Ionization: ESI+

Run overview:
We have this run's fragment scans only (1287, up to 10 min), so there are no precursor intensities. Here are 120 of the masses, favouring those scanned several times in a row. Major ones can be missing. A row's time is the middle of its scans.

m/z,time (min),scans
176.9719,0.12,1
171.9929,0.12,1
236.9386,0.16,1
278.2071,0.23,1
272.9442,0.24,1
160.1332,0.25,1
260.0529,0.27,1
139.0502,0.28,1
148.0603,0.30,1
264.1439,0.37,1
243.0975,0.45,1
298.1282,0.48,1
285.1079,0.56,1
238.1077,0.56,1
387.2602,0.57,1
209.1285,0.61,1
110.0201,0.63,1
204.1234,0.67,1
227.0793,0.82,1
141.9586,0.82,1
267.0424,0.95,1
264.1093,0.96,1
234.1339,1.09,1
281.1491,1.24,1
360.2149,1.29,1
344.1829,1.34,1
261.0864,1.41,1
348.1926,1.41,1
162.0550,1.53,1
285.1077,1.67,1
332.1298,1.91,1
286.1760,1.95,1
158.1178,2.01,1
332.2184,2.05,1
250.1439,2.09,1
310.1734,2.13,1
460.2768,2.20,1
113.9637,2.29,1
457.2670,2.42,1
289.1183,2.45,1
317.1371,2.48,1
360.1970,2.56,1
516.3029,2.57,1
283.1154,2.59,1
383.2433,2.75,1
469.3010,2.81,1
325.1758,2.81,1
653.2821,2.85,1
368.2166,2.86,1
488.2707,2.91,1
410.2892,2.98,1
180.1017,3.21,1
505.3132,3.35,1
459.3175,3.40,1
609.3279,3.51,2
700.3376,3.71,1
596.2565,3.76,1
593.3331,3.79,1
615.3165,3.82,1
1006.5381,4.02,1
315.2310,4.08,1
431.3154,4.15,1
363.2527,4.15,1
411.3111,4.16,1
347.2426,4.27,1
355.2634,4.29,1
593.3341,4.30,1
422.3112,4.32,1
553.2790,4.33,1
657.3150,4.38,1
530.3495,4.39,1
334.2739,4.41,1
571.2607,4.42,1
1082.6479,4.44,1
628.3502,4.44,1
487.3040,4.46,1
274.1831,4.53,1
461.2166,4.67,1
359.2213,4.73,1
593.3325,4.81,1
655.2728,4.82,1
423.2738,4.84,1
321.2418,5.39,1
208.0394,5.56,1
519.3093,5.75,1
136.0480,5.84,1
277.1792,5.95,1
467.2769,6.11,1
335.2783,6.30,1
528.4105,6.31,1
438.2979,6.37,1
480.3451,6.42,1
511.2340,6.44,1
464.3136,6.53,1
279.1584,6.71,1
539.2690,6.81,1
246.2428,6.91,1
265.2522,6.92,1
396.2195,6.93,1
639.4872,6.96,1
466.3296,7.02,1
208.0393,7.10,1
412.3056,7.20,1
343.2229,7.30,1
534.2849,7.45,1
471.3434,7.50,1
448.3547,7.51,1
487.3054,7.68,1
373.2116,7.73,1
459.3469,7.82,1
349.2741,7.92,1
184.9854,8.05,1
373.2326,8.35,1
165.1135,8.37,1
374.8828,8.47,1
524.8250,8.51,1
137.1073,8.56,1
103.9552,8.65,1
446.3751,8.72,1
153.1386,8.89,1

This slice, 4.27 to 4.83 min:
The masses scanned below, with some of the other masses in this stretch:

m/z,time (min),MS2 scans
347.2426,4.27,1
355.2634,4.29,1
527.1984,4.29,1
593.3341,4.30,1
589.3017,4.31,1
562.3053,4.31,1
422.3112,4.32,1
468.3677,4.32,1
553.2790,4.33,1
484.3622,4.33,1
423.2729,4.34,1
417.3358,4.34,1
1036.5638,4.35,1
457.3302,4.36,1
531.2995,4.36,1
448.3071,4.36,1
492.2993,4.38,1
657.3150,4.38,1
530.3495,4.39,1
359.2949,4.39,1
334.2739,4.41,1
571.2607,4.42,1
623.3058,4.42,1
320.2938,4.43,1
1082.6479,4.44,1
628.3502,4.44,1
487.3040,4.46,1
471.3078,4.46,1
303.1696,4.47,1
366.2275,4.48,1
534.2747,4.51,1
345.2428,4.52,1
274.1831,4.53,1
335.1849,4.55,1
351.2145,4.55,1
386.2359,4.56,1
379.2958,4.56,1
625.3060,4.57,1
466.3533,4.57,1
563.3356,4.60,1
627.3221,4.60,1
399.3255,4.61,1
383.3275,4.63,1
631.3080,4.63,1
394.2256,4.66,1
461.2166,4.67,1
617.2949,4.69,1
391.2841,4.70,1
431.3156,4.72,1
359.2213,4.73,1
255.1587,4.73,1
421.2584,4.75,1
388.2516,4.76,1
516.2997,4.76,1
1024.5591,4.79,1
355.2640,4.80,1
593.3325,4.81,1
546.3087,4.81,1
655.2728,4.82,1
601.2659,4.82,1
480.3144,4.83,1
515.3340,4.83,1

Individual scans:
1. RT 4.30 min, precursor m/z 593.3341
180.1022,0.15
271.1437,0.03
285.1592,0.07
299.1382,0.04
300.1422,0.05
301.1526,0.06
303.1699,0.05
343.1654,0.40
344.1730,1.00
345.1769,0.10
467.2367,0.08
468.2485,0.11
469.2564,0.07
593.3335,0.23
Tentatively Urobilinogen, CCC1=C(C)C(Cc2[nH]c(Cc3[nH]c(CC4NC(=O)C(C)=C4CC)c(C)c3CCC(=O)O)c(CCC(=O)O)c2C)NC1=O (C33H44N4O6, [M+H]+). Confidence 0.60.
Assigned peaks:
  593.3335 C33H45N4O6+ precursor
  468.2485 C26H34N3O5+
  344.1730 C19H24N2O4+•
  343.1654 C19H23N2O4+
  303.1699 C17H23N2O3+
  299.1382 C17H19N2O3+
  285.1592 C17H21N2O2+
  180.1022 C10H14NO2+
Candidates for C33H44N4O6 [M+H]+, with the chance of each:
  Urobilinogen, CCC1=C(C)C(Cc2[nH]c(Cc3[nH]c(CC4NC(=O)C(C)=C4CC)c(C)c3CCC(=O)O)c(CCC(=O)O)c2C)NC1=O 0.60
  CCC=C(C)C(Cc1[nH]c(C=C2N=C(CC3NC(=O)C(C)=C3CC)C(C)=C2CCC(=O)O)c(CCC(=O)O)c1C)NC=O 0.05
  not listed 0.35

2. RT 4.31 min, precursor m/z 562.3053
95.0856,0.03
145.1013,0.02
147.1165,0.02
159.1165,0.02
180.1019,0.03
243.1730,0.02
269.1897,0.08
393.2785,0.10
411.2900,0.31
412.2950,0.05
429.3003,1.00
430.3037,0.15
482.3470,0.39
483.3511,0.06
Composition C27H48NO9S+; not identified further. This scan alone may not settle the call.

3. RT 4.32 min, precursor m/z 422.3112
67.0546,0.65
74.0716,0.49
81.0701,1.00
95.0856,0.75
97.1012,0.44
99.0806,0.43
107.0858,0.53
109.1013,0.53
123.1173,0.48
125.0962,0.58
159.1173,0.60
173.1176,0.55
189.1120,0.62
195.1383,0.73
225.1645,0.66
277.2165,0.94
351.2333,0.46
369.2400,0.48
Likely the lipid MG 18:1;O3 (C21H40O7, [M+NH4]+). Confidence 0.82.
Assigned peaks:
  277.2165 C18H29O2+
  225.1645 C17H21+
  195.1383 C12H19O2+
  189.1120 C9H17O4+
  173.1176 C9H17O3+
  159.1173 C12H15+
  125.0962 C8H13O+
  123.1173 C9H15+
  109.1013 C8H13+
  107.0858 C8H11+
  99.0806 C6H11O+
  97.1012 C7H13+
  95.0856 C7H11+
  81.0701 C6H9+
  67.0546 C5H7+

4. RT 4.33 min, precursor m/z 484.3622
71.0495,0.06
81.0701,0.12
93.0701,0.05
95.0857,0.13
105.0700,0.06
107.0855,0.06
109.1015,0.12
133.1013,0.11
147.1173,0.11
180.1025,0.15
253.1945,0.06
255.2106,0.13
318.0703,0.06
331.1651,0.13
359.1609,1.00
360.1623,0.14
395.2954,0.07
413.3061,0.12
By mass alone: 147.1173 C11H15+, 133.1013 C10H13+, 109.1015 C8H13+, 107.0855 C8H11+, 105.0700 C8H9+, 95.0857 C7H11+, 93.0701 C7H9+, 81.0701 C6H9+, 71.0495 C4H7O+. No confident formula. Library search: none.

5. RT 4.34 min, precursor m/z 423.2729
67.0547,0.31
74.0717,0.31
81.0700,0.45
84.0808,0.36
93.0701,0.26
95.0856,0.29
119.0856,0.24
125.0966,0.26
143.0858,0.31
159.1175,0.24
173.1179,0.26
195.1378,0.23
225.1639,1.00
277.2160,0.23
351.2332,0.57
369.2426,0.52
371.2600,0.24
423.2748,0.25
Losses from the precursor: 3 H2O to 369.2426, C6H10O4 to 277.2160. By mass alone: 173.1179 C9H17O3+, 159.1175 C12H15+, 143.0858 C11H11+, 125.0966 C8H13O+, 119.0856 C9H11+, 95.0856 C7H11+, 93.0701 C7H9+, 84.0808 C5H10N+, 81.0700 C6H9+, 74.0717 C2H8N3+, 67.0547 C5H7+. Possible markers: 84.0808 (lysine or pipecolate immonium). No confident formula. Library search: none.

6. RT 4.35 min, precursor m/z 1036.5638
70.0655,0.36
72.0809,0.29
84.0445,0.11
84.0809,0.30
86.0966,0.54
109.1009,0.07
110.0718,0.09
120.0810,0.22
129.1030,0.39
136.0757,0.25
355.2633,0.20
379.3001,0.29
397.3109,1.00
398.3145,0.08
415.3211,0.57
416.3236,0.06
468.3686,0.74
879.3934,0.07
By mass alone: 136.0757 C8H10NO+, 129.1030 C6H13N2O+, 120.0810 C8H10N+, 109.1009 C8H13+, 86.0966 C5H12N+, 84.0809 C5H10N+, 84.0445 C4H6NO+, 72.0809 C4H10N+, 70.0655 C4H8N+. Possible markers: 136.0757 (tyrosine immonium), 120.0810 (phenylalanine immonium), 86.0966 (leucine or isoleucine immonium). No confident formula. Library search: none.

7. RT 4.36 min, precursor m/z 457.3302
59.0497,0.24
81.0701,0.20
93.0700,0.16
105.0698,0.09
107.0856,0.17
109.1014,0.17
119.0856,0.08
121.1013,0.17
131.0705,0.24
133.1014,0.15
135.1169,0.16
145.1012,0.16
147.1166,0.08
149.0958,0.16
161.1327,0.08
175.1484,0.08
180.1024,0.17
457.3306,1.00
By mass alone: 161.1327 C12H17+, 147.1166 C11H15+, 145.1012 C11H13+, 135.1169 C10H15+, 133.1014 C10H13+, 131.0705 C6H11O3+, 121.1013 C9H13+, 119.0856 C9H11+, 109.1014 C8H13+, 107.0856 C8H11+, 105.0698 C8H9+, 93.0700 C7H9+, 81.0701 C6H9+, 59.0497 C3H7O+. No confident formula. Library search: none.

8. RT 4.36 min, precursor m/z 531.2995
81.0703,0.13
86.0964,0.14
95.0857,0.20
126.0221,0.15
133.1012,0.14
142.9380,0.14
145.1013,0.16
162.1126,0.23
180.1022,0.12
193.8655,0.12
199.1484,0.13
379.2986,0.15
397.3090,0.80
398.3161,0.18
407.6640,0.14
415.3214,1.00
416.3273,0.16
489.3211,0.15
By mass alone: 162.1126 C7H16NO3+, 145.1013 C11H13+, 133.1012 C10H13+, 95.0857 C7H11+, 86.0964 C5H12N+, 81.0703 C6H9+. No confident formula. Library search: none.

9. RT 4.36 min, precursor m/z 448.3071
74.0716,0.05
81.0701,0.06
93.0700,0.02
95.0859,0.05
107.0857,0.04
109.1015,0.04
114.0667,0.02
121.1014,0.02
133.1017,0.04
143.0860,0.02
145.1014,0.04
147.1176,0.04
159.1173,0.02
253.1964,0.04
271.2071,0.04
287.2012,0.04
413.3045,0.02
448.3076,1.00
Composition C26H42NO5+; not identified further. This scan alone may not settle the call. Confidence 0.96.
Assigned peaks:
  448.3076 C26H42NO5+ precursor
  287.2012 C19H27O2+
  159.1173 C12H15+
  147.1176 C11H15+
  145.1014 C11H13+
  143.0860 C11H11+
  133.1017 C10H13+
  121.1014 C9H13+
  109.1015 C8H13+
  107.0857 C8H11+
  95.0859 C7H11+
  93.0700 C7H9+
  81.0701 C6H9+

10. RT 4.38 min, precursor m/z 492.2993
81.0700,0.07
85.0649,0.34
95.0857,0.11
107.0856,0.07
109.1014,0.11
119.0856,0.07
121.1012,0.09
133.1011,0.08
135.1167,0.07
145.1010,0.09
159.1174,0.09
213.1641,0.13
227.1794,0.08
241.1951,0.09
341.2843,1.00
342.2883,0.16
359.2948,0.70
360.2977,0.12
Likely formula C24H42O7S ([M+NH4]+, ion C24H46NO7S+).

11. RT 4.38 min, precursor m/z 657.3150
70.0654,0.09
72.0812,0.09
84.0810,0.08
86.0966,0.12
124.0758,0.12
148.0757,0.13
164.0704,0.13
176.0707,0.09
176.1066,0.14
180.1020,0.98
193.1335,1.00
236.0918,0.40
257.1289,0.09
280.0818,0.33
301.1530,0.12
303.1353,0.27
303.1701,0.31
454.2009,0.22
By mass alone: 124.0758 C7H10NO+, 86.0966 C5H12N+, 84.0810 C5H10N+, 72.0812 C4H10N+, 70.0654 C4H8N+. No confident formula. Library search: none.

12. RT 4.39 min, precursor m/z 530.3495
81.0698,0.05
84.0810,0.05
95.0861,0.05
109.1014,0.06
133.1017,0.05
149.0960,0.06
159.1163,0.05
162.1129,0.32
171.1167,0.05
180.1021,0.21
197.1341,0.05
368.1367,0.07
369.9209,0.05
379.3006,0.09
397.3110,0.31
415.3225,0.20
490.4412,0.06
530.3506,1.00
By mass alone: 171.1167 C13H15+, 162.1129 C7H16NO3+, 159.1163 C12H15+, 149.0960 C10H13O+, 133.1017 C10H13+, 109.1014 C8H13+, 95.0861 C7H11+, 84.0810 C5H10N+, 81.0698 C6H9+. Possible markers: 84.0810 (lysine or pipecolate immonium). Candidate ion formulas, none certain: C31H48NO6+, score 0.11. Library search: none.

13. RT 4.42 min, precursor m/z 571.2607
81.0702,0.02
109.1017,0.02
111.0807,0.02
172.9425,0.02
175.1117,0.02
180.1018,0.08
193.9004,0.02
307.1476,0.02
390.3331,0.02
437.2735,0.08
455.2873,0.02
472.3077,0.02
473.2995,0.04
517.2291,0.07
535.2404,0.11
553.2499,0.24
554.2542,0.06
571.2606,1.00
Losses from the precursor: H2O to 553.2499, 2 H2O to 535.2404, 3 H2O to 517.2291. By mass alone: 111.0807 C7H11O+, 109.1017 C8H13+, 81.0702 C6H9+. Candidate ion formulas, none certain: C25H39N4O11+, score 0.38; C29H44KN2O5S+, score 0.08. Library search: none.

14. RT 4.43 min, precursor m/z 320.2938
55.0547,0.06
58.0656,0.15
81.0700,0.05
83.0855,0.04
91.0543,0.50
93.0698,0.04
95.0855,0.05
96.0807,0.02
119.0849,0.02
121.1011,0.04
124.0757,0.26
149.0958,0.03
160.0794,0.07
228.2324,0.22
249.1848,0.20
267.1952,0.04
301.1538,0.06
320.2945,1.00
Best ion formula, uncertain: C21H38NO+. This scan alone may not settle the call. Confidence 0.82.
Assigned peaks:
  320.2945 C21H38NO+ precursor
  228.2324 C14H30NO+
  149.0958 C10H13O+
  124.0757 C7H10NO+
  121.1011 C9H13+
  119.0849 C9H11+
  96.0807 C6H10N+
  95.0855 C7H11+
  93.0698 C7H9+
  91.0543 C7H7+
  83.0855 C6H11+
  81.0700 C6H9+
  58.0656 C3H8N+
  55.0547 C4H7+
Candidates, with the chance of each:
  1-[ethenyl(7-methyltridecan-7-yl)amino]penta-1,4-dien-3-one, C=CC(=O)C=CN(C=C)C(C)(CCCCCC)CCCCCC as [M+H]+ 0.15
  benzyl-(2-hydroxydodecyl)-dimethylazanium, CCCCCCCCCCC(O)C[N+](C)(C)Cc1ccccc1 as [M]+ 0.09
  not listed 0.76

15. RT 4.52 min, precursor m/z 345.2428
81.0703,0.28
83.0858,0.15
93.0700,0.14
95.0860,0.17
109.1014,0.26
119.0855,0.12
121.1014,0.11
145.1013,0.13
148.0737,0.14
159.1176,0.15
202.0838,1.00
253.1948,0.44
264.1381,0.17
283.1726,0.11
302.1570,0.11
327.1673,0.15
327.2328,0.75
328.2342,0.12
Composition C22H33O3+; not identified further. Confidence 0.94.
Assigned peaks:
  327.2328 C22H31O2+
  253.1948 C19H25+
  159.1176 C12H15+
  145.1013 C11H13+
  121.1014 C9H13+
  119.0855 C9H11+
  109.1014 C8H13+
  95.0860 C7H11+
  93.0700 C7H9+
  83.0858 C6H11+
  81.0703 C6H9+

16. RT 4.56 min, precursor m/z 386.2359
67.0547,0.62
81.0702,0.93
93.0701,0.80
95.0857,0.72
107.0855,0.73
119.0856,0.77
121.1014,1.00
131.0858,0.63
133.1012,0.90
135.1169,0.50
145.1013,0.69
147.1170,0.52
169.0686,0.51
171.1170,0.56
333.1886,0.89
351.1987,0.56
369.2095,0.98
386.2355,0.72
Composition C20H36NO4S+; not identified further. Confidence 0.92.
Assigned peaks:
  386.2355 C20H36NO4S+ precursor
  369.2095 C20H33O4S+
  351.1987 C20H31O3S+
  333.1886 C20H29O2S+
  171.1170 C13H15+
  169.0686 C9H13OS+
  147.1170 C11H15+
  145.1013 C11H13+
  135.1169 C10H15+
  133.1012 C10H13+
  131.0858 C10H11+
  121.1014 C9H13+
  119.0856 C9H11+
  107.0855 C8H11+
  95.0857 C7H11+
  93.0701 C7H9+
  81.0702 C6H9+
  67.0547 C5H7+

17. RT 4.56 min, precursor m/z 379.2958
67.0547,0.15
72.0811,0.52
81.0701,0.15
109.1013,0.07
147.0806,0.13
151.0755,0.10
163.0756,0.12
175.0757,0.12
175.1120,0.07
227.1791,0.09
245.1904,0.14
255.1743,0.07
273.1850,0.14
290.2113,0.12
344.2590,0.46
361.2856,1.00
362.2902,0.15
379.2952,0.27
Likely formula C22H38N2O3 ([M+H]+, ion C22H39N2O3+). Confidence 0.89.
Assigned peaks:
  379.2952 C22H39N2O3+ precursor
  361.2856 C22H37N2O2+
  344.2590 C22H34NO2+
  290.2113 C18H28NO2+
  245.1904 C17H25O+
  175.1120 C12H15O+
  175.0757 C11H11O2+
  163.0756 C10H11O2+
  151.0755 C9H11O2+
  147.0806 C10H11O+
  109.1013 C8H13+
  81.0701 C6H9+
  72.0811 C4H10N+
  67.0547 C5H7+

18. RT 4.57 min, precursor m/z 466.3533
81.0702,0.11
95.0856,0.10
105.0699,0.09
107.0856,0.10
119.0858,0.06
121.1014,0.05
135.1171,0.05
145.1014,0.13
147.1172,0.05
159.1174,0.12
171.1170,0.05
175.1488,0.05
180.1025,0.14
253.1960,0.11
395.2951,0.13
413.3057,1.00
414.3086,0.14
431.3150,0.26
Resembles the [M+NH4]+ spectrum of ChenoDeoxyCholic acid (CC(CCC(=O)O)C1CCC2C3C(O)CC4CC(O)CCC4(C)C3CCC12C, m/z 410.3265); the precursor differs by +C3H4O. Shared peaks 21, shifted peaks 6. Likely C27H44O5, observed as [M+NH4]+. The formula is firmer than the structure.
Assigned peaks:
  431.3150 C27H43O4+
  413.3057 C27H41O3+
  395.2951 C27H39O2+
  175.1488 C13H19+
  159.1174 C12H15+
  147.1172 C11H15+
  145.1014 C11H13+
  135.1171 C10H15+
  121.1014 C9H13+
  119.0858 C9H11+
  107.0856 C8H11+
  105.0699 C8H9+
  95.0856 C7H11+
  81.0702 C6H9+

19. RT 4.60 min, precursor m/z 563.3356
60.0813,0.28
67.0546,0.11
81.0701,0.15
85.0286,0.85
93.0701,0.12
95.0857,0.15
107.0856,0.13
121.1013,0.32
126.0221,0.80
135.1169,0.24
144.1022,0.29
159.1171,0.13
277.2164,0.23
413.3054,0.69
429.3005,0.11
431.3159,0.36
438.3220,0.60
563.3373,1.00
Likely formula C27H50N2O8S ([M+H]+, ion C27H51N2O8S+). Confidence 0.94.
Assigned peaks:
  563.3373 C27H51N2O8S+ precursor
  438.3220 C25H44NO5+
  277.2164 C18H29O2+
  159.1171 C12H15+
  144.1022 C7H14NO2+
  135.1169 C10H15+
  126.0221 C2H8NO3S+
  121.1013 C9H13+
  107.0856 C8H11+
  95.0857 C7H11+
  93.0701 C7H9+
  85.0286 C4H5O2+
  81.0701 C6H9+
  67.0546 C5H7+
  60.0813 C3H10N+
Candidates for C27H50N2O8S [M+H]+, with the chance of each:
  C[N+](C)(C)CC(CC(=O)[O-])OC(=O)CCCCCCCC=CCCCCCCCC(=O)NCCS(=O)(=O)O (in silico) 0.19
  not listed 0.81

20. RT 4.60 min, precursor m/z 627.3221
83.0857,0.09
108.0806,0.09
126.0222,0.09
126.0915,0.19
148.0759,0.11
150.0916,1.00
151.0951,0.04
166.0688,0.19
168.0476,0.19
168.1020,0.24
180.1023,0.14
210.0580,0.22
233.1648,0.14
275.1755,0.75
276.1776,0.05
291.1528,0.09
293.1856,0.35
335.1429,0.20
Best ion formula, uncertain: C33H47N4O6S+. Confidence 0.81.
Assigned peaks:
  293.1856 C16H25N2O3+
  291.1528 C16H23N2OS+
  275.1755 C16H23N2O2+
  233.1648 C14H21N2O+
  210.0580 C10H12NO2S+
  180.1023 C10H14NO2+
  168.1020 C9H14NO2+
  168.0476 C8H10NOS+
  166.0688 C9H12NS+
  150.0916 C9H12NO+
  148.0759 C9H10NO+
  126.0915 C7H12NO+
  126.0222 C2H8NO3S+
  108.0806 C7H10N+
  83.0857 C6H11+

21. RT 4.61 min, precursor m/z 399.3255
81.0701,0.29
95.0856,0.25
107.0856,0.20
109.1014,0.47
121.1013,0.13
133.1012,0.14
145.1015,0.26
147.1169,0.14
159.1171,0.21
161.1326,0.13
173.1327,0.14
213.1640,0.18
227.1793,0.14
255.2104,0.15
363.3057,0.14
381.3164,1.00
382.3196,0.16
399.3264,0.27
Composition C27H43O2+; not identified further. Confidence 1.00.
Assigned peaks:
  399.3264 C27H43O2+ precursor
  381.3164 C27H41O+
  363.3057 C27H39+
  255.2104 C19H27+
  227.1793 C17H23+
  213.1640 C16H21+
  173.1327 C13H17+
  161.1326 C12H17+
  159.1171 C12H15+
  147.1169 C11H15+
  145.1015 C11H13+
  133.1012 C10H13+
  121.1013 C9H13+
  109.1014 C8H13+
  107.0856 C8H11+
  95.0856 C7H11+
  81.0701 C6H9+

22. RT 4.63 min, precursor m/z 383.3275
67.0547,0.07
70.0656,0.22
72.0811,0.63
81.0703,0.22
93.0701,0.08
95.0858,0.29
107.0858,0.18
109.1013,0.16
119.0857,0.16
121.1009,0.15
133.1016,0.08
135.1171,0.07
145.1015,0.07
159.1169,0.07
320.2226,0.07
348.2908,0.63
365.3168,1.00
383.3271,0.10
Likely formula C22H42N2O3 ([M+H]+, ion C22H43N2O3+). Confidence 0.96.
Assigned peaks:
  383.3271 C22H43N2O3+ precursor
  365.3168 C22H41N2O2+
  348.2908 C22H38NO2+
  159.1169 C12H15+
  145.1015 C11H13+
  135.1171 C10H15+
  133.1016 C10H13+
  121.1009 C9H13+
  119.0857 C9H11+
  109.1013 C8H13+
  107.0858 C8H11+
  95.0858 C7H11+
  93.0701 C7H9+
  81.0703 C6H9+
  72.0811 C4H10N+
  70.0656 C4H8N+
  67.0547 C5H7+

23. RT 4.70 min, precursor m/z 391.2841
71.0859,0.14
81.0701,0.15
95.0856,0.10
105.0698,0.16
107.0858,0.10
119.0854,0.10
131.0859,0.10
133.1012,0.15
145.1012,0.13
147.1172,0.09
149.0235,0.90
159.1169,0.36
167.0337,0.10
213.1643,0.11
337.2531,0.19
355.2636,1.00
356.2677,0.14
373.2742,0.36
Composition C24H39O4+; not identified further. Confidence 1.00. Class: Steroids and steroid derivatives.
Assigned peaks:
  373.2742 C24H37O3+
  355.2636 C24H35O2+
  337.2531 C24H33O+
  213.1643 C16H21+
  167.0337 C8H7O4+
  159.1169 C12H15+
  149.0235 C8H5O3+
  147.1172 C11H15+
  145.1012 C11H13+
  133.1012 C10H13+
  131.0859 C10H11+
  119.0854 C9H11+
  107.0858 C8H11+
  105.0698 C8H9+
  95.0856 C7H11+
  81.0701 C6H9+
  71.0859 C5H11+

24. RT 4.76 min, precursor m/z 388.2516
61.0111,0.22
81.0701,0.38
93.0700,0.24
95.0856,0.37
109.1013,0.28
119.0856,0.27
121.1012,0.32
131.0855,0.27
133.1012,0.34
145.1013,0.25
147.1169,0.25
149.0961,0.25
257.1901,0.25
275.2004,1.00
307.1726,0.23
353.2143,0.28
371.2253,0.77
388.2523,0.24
Best ion formula, uncertain: C20H38NO4S+. Confidence 0.79.
Assigned peaks:
  388.2523 C20H38NO4S+ precursor
  371.2253 C20H35O4S+
  353.2143 C20H33O3S+
  307.1726 C18H27O2S+
  275.2004 C18H27O2+
  257.1901 C18H25O+
  149.0961 C10H13O+
  147.1169 C11H15+
  145.1013 C11H13+
  133.1012 C10H13+
  131.0855 C10H11+
  121.1012 C9H13+
  119.0856 C9H11+
  109.1013 C8H13+
  95.0856 C7H11+
  93.0700 C7H9+
  81.0701 C6H9+
  61.0111 C2H5S+

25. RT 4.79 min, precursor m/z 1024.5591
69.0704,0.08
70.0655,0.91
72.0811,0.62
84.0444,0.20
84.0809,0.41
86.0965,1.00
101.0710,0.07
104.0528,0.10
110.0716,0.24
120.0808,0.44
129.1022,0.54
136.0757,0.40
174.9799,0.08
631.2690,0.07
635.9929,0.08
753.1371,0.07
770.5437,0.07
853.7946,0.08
By mass alone: 136.0757 C8H10NO+, 129.1022 C6H13N2O+, 120.0808 C8H10N+, 110.0716 C5H8N3+, 101.0710 C4H9N2O+, 86.0965 C5H12N+, 84.0809 C5H10N+, 84.0444 C4H6NO+, 72.0811 C4H10N+, 70.0655 C4H8N+, 69.0704 C5H9+. Possible markers: 136.0757 (tyrosine immonium), 120.0808 (phenylalanine immonium), 110.0716 (histidine immonium). No confident formula. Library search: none.

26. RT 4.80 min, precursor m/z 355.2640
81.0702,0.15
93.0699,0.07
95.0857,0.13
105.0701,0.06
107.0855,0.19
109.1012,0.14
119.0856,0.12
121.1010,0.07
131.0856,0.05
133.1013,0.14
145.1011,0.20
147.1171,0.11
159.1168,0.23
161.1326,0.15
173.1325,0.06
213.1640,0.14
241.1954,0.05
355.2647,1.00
Composition C24H35O2+; not identified further. Confidence 1.00.
Assigned peaks:
  355.2647 C24H35O2+ precursor
  241.1954 C18H25+
  213.1640 C16H21+
  173.1325 C13H17+
  161.1326 C12H17+
  159.1168 C12H15+
  147.1171 C11H15+
  145.1011 C11H13+
  133.1013 C10H13+
  131.0856 C10H11+
  121.1010 C9H13+
  119.0856 C9H11+
  109.1012 C8H13+
  107.0855 C8H11+
  105.0701 C8H9+
  95.0857 C7H11+
  93.0699 C7H9+
  81.0702 C6H9+

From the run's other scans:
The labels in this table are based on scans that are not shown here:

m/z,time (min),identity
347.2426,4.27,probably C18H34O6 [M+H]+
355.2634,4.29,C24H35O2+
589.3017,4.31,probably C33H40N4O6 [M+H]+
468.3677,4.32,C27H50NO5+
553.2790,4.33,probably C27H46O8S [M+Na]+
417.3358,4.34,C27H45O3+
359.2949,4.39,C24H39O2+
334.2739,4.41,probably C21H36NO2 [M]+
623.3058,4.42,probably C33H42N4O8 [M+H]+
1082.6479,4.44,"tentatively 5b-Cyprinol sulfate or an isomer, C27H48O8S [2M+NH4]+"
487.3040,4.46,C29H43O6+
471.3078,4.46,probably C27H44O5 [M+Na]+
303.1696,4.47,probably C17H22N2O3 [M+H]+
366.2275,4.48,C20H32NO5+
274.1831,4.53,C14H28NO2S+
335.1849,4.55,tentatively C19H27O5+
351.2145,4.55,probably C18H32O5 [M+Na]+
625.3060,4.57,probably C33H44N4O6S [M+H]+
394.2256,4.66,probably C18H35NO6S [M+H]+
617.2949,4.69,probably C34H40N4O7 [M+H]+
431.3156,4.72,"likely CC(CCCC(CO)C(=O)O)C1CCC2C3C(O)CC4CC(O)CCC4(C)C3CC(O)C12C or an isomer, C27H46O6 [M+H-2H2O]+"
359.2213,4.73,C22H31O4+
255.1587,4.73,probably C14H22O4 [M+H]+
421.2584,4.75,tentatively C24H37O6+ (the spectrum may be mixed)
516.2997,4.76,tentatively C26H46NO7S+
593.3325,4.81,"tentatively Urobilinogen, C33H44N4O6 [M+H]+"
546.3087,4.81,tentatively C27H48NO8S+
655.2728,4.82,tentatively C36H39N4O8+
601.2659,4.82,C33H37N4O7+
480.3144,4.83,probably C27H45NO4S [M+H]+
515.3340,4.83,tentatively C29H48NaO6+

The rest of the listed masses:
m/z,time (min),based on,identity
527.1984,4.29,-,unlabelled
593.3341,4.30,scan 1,"tentatively Urobilinogen, C33H44N4O6 [M+H]+"
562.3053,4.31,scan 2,probably C27H48NO9S+
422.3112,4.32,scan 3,"likely MG 18:1;O3, C21H40O7 [M+NH4]+"
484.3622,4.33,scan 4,unlabelled
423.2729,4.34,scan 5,unlabelled
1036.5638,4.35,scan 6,unlabelled
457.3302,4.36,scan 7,unlabelled
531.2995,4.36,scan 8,unlabelled
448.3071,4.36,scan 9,probably C26H42NO5+
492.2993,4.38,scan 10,probably C24H42O7S [M+NH4]+
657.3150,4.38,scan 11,unlabelled
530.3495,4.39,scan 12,unlabelled
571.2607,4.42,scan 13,unlabelled
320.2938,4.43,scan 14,tentatively C21H38NO+
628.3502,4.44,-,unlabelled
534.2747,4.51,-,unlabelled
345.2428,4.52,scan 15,C22H33O3+
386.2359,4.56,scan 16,C20H36NO4S+
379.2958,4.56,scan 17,probably C22H38N2O3 [M+H]+
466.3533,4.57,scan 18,probably C27H44O5 [M+NH4]+
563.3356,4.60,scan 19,probably C27H50N2O8S [M+H]+
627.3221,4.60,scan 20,tentatively C33H47N4O6S+
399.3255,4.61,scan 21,C27H43O2+
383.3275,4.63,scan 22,probably C22H42N2O3 [M+H]+
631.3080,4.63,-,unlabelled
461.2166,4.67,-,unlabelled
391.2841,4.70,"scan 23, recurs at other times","C24H39O4+ (perhaps background, or a peak's tail)"
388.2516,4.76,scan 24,tentatively C20H38NO4S+
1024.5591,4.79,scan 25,unlabelled
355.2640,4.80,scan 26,C24H35O2+